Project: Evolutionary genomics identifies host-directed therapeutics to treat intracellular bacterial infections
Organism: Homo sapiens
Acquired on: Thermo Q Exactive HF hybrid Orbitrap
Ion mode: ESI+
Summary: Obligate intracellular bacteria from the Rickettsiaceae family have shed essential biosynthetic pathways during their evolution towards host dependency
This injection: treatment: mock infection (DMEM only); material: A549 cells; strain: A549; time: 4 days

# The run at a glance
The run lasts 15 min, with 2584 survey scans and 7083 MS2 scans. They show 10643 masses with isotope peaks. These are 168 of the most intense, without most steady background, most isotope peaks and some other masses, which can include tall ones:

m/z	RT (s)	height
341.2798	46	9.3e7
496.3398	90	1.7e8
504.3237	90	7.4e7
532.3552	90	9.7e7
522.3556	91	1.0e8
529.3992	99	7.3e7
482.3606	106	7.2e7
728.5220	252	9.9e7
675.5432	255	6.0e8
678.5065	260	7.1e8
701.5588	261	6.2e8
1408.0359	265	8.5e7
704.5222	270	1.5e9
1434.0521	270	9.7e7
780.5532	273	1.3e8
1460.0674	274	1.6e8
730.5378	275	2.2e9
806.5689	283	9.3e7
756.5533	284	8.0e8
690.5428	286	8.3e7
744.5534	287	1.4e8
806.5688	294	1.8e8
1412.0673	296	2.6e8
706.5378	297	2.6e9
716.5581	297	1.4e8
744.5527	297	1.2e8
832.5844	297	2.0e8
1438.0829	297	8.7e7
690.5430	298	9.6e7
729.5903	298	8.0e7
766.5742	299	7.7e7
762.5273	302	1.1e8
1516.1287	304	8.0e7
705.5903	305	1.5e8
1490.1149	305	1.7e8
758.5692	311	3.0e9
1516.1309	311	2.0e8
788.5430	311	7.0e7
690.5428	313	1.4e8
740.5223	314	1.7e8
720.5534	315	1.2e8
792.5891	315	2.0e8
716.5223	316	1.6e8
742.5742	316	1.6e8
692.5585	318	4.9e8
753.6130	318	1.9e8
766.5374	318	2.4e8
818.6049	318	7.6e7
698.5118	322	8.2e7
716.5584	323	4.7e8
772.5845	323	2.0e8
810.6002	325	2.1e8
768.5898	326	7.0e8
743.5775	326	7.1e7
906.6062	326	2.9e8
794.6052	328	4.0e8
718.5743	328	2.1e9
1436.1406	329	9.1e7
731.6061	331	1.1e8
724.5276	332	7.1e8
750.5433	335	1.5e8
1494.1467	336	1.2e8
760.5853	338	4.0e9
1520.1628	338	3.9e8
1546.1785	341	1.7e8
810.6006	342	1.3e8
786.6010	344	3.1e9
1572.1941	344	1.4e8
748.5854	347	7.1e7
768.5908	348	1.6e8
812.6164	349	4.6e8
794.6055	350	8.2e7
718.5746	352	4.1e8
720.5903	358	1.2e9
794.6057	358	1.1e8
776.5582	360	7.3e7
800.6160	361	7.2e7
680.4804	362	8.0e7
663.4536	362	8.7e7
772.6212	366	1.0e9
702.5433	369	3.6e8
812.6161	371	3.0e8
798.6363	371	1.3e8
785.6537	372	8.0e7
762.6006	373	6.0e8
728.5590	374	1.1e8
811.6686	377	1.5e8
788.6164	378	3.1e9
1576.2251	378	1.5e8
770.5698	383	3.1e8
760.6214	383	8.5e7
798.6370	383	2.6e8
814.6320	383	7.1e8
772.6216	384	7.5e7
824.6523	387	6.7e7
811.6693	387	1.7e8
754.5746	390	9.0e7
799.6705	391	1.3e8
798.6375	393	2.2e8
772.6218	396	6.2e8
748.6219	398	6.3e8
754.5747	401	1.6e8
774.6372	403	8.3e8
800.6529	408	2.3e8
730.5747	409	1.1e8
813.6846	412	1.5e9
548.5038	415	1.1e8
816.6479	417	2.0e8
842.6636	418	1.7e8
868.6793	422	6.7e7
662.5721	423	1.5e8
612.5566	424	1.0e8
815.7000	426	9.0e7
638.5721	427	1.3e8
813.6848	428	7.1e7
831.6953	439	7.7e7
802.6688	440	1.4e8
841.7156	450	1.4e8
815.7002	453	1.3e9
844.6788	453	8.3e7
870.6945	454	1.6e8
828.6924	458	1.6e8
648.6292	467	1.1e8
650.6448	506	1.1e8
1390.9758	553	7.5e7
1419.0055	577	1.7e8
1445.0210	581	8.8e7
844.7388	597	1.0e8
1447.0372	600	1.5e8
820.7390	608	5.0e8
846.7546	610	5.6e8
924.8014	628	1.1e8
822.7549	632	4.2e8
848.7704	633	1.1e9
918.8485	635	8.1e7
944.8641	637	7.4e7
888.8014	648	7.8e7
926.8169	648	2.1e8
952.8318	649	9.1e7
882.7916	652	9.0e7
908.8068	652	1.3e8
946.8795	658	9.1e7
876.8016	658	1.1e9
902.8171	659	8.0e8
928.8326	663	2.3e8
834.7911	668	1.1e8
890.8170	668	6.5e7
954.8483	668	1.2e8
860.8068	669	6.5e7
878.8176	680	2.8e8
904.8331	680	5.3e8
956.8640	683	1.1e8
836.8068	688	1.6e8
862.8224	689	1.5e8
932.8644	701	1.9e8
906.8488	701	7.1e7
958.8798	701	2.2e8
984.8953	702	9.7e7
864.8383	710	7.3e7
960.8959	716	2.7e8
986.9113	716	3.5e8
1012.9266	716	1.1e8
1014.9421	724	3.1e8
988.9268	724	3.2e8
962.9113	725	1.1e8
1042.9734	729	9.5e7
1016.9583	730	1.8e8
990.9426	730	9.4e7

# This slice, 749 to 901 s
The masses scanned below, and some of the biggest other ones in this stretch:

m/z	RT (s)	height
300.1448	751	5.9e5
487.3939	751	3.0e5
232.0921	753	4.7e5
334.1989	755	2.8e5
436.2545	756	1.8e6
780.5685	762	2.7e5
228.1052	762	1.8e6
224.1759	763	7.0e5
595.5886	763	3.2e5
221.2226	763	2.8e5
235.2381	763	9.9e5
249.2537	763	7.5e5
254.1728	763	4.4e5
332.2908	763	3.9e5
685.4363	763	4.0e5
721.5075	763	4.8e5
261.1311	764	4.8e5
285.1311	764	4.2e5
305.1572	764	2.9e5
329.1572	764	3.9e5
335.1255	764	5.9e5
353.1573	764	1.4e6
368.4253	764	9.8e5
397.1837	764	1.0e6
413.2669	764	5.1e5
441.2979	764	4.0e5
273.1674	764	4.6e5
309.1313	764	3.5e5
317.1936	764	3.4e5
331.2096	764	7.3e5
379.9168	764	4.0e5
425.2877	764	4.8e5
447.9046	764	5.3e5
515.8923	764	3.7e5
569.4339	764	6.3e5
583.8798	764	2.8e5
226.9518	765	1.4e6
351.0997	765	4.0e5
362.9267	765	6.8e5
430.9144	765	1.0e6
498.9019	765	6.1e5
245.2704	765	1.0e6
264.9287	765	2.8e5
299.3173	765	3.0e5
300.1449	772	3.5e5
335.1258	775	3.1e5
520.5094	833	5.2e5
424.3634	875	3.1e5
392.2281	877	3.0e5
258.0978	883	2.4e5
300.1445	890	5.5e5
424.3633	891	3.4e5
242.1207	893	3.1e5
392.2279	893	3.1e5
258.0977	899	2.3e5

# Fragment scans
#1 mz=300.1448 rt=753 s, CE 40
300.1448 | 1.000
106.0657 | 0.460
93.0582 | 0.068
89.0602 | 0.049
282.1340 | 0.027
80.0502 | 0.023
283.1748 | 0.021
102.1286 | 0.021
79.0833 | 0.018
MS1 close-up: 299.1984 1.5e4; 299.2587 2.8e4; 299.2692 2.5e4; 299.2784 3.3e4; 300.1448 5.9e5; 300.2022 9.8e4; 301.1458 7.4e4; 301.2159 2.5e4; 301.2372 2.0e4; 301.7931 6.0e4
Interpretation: Candidate ion formulas, none certain: C14H22NO6+, score 0.79. Top candidate: [M+H]+ of C14H21NO6. If C14H22NO6+: fragments: 106.0657 C7H8N+, 102.1286 C6H16N+, 89.0602 C4H9O2+, 80.0502 C5H6N+. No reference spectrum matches.

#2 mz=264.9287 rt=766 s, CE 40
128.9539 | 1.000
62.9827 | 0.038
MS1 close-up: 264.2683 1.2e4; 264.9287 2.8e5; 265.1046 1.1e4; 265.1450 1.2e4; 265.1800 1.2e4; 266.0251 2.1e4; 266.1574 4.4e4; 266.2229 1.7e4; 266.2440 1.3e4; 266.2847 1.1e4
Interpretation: Reads as inorganic or metal-containing ion. Estimated probability 0.65.

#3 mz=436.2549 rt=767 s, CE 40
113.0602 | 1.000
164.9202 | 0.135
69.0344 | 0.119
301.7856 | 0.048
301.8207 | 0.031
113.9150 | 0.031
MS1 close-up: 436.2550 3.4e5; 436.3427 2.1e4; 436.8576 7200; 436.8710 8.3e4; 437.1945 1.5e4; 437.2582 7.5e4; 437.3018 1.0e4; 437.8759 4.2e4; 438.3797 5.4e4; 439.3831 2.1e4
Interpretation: Tentatively C=C(C)C(=O)OCCOCCOCCOCCOCCOCCOC(=O)C(=C)C or a related isomer (C20H34O9, [M+NH4]+). Estimated probability 0.52. Class: Carboxylic acids and derivatives.
Chance of each structure for C20H34O9 [M+NH4]+: C=C(C)C(=O)OCCOCCOCCOCCOCCOCCOC(=O)C(=C)C: 0.36 | other: 0.64
Peak formulas, by exact mass: 113.0602 C6H9O2+ | 69.0344 C4H5O+

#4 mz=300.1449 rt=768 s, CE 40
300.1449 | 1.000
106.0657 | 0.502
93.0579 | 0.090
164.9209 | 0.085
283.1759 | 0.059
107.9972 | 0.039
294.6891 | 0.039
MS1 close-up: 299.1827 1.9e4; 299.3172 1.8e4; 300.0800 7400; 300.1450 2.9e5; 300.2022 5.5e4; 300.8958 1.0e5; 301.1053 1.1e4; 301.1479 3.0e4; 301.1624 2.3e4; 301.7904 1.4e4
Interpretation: By mass alone: 106.0657 C7H8N+. Candidate ion formulas, none certain: C14H22NO6+, score 0.14. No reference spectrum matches.

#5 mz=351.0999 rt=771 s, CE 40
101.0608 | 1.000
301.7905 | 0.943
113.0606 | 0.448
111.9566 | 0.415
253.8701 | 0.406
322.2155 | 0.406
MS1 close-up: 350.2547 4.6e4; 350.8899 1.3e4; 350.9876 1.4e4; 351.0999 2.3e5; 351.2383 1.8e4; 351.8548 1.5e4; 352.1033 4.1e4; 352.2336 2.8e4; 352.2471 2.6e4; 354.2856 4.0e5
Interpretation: Tentatively Benzyl butyl phthalate, CCCCOC(=O)c1ccccc1C(=O)OCc1ccccc1 or a related isomer (C19H20O4, [M+K]+). This ion alone may not settle the call. Estimated probability 0.67.
Peak formulas, by exact mass: 113.0606 C6H9O2+ | 101.0608 C5H9O2+

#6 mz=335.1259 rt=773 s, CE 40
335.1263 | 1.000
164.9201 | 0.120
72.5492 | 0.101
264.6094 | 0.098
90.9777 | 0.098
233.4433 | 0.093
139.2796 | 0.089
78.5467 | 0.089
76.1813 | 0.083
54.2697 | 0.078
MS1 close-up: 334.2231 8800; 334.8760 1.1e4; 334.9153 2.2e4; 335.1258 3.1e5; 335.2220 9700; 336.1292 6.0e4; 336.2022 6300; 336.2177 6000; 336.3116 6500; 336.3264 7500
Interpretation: The ion is C19H20NaO4+. This ion alone may not settle the call.

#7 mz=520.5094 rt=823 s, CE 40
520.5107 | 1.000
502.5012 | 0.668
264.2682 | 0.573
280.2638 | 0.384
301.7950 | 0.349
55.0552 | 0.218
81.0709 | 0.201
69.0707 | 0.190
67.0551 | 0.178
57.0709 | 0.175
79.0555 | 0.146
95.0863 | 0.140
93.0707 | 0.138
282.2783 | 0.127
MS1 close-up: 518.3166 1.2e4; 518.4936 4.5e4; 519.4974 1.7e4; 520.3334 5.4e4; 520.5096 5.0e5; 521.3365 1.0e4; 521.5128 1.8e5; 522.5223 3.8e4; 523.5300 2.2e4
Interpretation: Tentatively the lipid Cer 34:1;O2 (C34H67NO3, [M+H-H2O]+). Estimated probability 0.64.
Peak formulas, by exact mass: 520.5107 C34H66NO2+ precursor | 502.5012 C34H64NO+ | 95.0863 C7H11+ | 93.0707 C7H9+ | 81.0709 C6H9+ | 79.0555 C6H7+ | 69.0707 C5H9+ | 67.0551 C5H7+ | 57.0709 C4H9+ | 55.0552 C4H7+

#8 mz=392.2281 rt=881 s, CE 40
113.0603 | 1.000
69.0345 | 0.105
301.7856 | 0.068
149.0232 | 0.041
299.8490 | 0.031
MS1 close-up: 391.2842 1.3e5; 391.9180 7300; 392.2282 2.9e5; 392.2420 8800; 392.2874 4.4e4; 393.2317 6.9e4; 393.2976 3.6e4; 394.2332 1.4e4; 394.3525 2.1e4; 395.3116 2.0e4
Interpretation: Tentatively C=C(C)C(=O)OCCOCCOCCOCCOCCOC(=O)C(=C)C or a related isomer (C18H30O8, [M+NH4]+). Estimated probability 0.52.
Chance of each structure for C18H30O8 [M+NH4]+: C=C(C)C(=O)OCCOCCOCCOCCOCCOC(=O)C(=C)C: 0.37 | other: 0.63
Peak formulas, by exact mass: 113.0603 C6H9O2+ | 69.0345 C4H5O+

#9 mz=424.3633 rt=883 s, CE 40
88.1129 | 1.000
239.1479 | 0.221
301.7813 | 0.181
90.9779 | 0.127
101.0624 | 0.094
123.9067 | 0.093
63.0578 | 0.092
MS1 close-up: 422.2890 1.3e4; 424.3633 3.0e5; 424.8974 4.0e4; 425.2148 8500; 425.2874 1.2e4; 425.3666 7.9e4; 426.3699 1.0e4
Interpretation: Tentative composition C22H50NO6+. Estimated probability 0.87. Class: Organooxygen compounds. This scan alone may not settle the call.

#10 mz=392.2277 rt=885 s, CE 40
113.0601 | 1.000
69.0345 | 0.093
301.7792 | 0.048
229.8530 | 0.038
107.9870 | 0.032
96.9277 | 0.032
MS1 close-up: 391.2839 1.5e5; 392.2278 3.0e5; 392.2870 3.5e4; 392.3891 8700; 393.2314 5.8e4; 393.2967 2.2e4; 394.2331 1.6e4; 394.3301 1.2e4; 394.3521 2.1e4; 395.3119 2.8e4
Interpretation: Tentatively C=C(C)C(=O)OCCOCCOCCOCCOCCOC(=O)C(=C)C or a related isomer (C18H30O8, [M+NH4]+). Estimated probability 0.52.
Chance of each structure for C18H30O8 [M+NH4]+: C=C(C)C(=O)OCCOCCOCCOCCOCCOC(=O)C(=C)C: 0.37 | other: 0.63
Peak formulas, by exact mass: 113.0601 C6H9O2+ | 69.0345 C4H5O+

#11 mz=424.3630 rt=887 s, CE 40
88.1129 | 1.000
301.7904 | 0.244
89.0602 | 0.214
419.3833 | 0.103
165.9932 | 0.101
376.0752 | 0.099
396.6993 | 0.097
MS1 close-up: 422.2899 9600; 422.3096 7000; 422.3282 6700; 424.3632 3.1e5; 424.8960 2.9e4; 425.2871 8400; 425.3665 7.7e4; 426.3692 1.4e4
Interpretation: Tentative composition C22H50NO6+. Estimated probability 0.87. Class: Organooxygen compounds. This scan alone may not settle the call.

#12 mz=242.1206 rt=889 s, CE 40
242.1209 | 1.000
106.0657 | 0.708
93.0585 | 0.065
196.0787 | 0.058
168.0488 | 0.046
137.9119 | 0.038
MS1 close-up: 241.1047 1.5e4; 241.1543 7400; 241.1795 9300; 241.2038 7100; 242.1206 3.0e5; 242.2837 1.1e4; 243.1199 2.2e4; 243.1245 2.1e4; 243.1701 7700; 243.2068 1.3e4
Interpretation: By mass alone: 106.0657 C7H8N+. Candidate ion formulas, none certain: C12H20NO2S+, score 0.41. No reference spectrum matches.

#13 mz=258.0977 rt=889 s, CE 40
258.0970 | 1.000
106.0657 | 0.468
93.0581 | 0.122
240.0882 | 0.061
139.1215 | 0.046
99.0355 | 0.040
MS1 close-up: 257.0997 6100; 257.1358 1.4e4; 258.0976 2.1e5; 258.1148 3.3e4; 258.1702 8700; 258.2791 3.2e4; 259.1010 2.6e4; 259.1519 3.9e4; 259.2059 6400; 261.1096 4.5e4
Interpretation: Losses from the precursor: H2O to 240.0882. Candidate ion formulas, none certain: C11H16NO6+, score 0.54. Top candidate: [M+H]+ of C11H15NO6. If C11H16NO6+: assigned product ions: 240.0882 C11H14NO5+, 106.0657 C7H8N+. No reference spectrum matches.

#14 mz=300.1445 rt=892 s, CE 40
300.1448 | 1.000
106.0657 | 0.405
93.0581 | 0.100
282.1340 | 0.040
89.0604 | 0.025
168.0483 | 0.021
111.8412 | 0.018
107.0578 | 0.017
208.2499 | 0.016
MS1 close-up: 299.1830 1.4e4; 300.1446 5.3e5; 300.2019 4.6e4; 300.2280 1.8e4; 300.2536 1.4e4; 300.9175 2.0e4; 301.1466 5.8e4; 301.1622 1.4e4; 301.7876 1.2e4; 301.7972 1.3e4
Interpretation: Candidate ion formulas, none certain: C14H22NO6+, score 0.88. Top candidate: [M+H]+ of C14H21NO6. If C14H22NO6+: fragment formulas: 106.0657 C7H8N+, 89.0604 C4H9O2+. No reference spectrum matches.

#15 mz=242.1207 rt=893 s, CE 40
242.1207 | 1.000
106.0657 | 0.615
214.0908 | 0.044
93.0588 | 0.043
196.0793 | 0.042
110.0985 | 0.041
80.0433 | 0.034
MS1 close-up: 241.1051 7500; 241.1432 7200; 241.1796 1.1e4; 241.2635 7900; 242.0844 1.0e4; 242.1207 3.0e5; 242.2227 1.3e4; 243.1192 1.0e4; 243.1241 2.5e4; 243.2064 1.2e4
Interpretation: By mass alone: 106.0657 C7H8N+. Candidate ion formulas, none certain: C12H20NO2S+, score 0.28. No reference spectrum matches.

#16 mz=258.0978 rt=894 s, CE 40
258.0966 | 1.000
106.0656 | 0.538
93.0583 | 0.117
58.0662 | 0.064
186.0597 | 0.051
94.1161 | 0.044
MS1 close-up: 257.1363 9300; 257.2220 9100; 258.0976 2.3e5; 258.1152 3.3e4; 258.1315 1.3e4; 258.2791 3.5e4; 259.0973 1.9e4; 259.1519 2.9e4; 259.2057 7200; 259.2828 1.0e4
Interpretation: By mass alone: 106.0656 C7H8N+. Candidate ion formulas, none certain: C11H16NO6+, score 0.15. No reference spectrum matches.

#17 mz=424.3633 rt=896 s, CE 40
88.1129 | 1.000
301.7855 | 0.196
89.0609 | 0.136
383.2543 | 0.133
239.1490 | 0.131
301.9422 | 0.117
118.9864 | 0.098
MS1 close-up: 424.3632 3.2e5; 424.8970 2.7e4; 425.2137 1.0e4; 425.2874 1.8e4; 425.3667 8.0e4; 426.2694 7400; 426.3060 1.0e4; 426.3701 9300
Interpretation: Tentative composition C22H50NO6+. Estimated probability 0.87. Class: Organooxygen compounds.

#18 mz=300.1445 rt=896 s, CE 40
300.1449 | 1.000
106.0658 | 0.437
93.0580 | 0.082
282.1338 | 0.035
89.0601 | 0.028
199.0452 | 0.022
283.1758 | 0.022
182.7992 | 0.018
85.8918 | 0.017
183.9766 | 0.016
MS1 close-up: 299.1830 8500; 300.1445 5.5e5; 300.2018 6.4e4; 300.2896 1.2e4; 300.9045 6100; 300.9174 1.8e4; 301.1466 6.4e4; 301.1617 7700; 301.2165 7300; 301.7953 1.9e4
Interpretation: Candidate ion formulas, none certain: C14H22NO6+, score 0.89. Top candidate: [M+H]+ of C14H21NO6. If C14H22NO6+: peaks explained: 106.0658 C7H8N+, 89.0601 C4H9O2+. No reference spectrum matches.

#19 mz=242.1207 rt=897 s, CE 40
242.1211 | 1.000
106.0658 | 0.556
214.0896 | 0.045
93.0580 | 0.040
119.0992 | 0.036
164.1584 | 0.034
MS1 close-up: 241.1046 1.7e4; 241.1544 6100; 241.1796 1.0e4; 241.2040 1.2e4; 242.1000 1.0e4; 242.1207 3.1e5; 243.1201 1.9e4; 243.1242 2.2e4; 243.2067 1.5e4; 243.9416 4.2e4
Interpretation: Tentative composition C12H20NO2S+. This scan alone may not settle the call. Estimated probability 0.85.
Peak formulas, by exact mass: 242.1211 C12H20NO2S+ precursor | 106.0658 C7H8N+

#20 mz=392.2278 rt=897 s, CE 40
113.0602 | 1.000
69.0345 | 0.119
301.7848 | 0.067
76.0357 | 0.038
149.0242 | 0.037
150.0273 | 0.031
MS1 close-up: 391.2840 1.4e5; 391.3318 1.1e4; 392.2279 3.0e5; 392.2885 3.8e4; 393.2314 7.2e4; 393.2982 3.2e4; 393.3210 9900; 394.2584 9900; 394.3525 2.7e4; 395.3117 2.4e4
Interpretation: Tentatively C=C(C)C(=O)OCCOCCOCCOCCOCCOC(=O)C(=C)C or a related isomer (C18H30O8, [M+NH4]+). Estimated probability 0.52.
Chance of each structure for C18H30O8 [M+NH4]+: C=C(C)C(=O)OCCOCCOCCOCCOCCOC(=O)C(=C)C: 0.37 | other: 0.63
Peak formulas, by exact mass: 113.0602 C6H9O2+ | 69.0345 C4H5O+

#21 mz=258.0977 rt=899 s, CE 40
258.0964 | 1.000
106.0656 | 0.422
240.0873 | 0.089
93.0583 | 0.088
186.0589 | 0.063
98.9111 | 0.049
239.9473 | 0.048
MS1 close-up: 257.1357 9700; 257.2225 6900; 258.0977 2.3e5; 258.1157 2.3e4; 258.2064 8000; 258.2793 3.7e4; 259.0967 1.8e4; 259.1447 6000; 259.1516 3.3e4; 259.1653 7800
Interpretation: Candidate ion formulas, none certain: C11H16NO6+, score 0.74. Top candidate: [M+H]+ of C11H15NO6. If C11H16NO6+: fragment formulas: 240.0873 C11H14NO5+, 106.0656 C7H8N+. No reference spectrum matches.

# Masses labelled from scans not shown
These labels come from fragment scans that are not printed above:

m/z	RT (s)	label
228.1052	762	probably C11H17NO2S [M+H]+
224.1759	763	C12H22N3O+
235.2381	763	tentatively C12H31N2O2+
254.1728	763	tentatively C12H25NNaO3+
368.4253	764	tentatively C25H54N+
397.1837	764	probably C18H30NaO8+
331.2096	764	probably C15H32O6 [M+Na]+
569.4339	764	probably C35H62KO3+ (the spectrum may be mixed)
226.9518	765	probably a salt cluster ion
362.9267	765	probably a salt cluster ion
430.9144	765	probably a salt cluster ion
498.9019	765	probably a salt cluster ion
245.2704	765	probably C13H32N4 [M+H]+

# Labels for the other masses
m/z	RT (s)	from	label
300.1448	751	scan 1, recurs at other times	no label (perhaps background, or a peak's tail)
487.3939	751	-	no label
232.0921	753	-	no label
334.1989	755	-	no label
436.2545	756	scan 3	tentatively C=C(C)C(=O)OCCOCCOCCOCCOCCOCCOC(=O)C(=C)C or an isomer, C20H34O9 [M+NH4]+, usually a lab contaminant
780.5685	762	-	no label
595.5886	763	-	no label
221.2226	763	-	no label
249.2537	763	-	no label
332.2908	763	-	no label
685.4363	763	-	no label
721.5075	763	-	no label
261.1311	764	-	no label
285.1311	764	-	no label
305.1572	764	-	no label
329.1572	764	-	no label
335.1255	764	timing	probably [M+Na]+ of the molecule that gives 351.0997 (tentatively Benzyl butyl phthalate or an isomer), usually a lab contaminant
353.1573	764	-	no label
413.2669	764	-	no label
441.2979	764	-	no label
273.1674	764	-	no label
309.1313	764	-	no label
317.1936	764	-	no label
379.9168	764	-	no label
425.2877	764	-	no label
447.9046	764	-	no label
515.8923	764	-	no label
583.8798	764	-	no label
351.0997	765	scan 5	tentatively Benzyl butyl phthalate or an isomer, C19H20O4 [M+K]+, usually a lab contaminant
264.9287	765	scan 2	probably an inorganic or metal-containing ion
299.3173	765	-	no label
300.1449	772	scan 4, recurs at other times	no label (perhaps background, or a peak's tail)
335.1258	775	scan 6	probably C19H20NaO4+
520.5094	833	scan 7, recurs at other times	tentatively Cer 34:1;O2, C34H67NO3 [M+H-H2O]+ (perhaps background, or a peak's tail)
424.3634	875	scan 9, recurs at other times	tentatively C22H50NO6+ (perhaps background, or a peak's tail)
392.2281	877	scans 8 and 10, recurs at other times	tentatively C=C(C)C(=O)OCCOCCOCCOCCOCCOC(=O)C(=C)C or an isomer, C18H30O8 [M+NH4]+, usually a lab contaminant (perhaps background, or a peak's tail)
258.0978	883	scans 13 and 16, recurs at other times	no label (perhaps background, or a peak's tail)
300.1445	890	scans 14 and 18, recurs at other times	no label (perhaps background, or a peak's tail)
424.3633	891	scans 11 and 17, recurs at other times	tentatively C22H50NO6+ (perhaps background, or a peak's tail)
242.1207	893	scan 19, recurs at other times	tentatively C12H20NO2S+ (perhaps background, or a peak's tail)
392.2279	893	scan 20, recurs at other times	tentatively C=C(C)C(=O)OCCOCCOCCOCCOCCOC(=O)C(=C)C or an isomer, C18H30O8 [M+NH4]+, usually a lab contaminant (perhaps background, or a peak's tail)
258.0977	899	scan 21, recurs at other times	no label (perhaps background, or a peak's tail)

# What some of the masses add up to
- At 765 s, 2 masses probably come from one molecule, tentatively Benzyl butyl phthalate or an isomer (C19H20O4), usually a lab contaminant: 351.0997 [M+K]+ and 335.1255 [M+Na]+.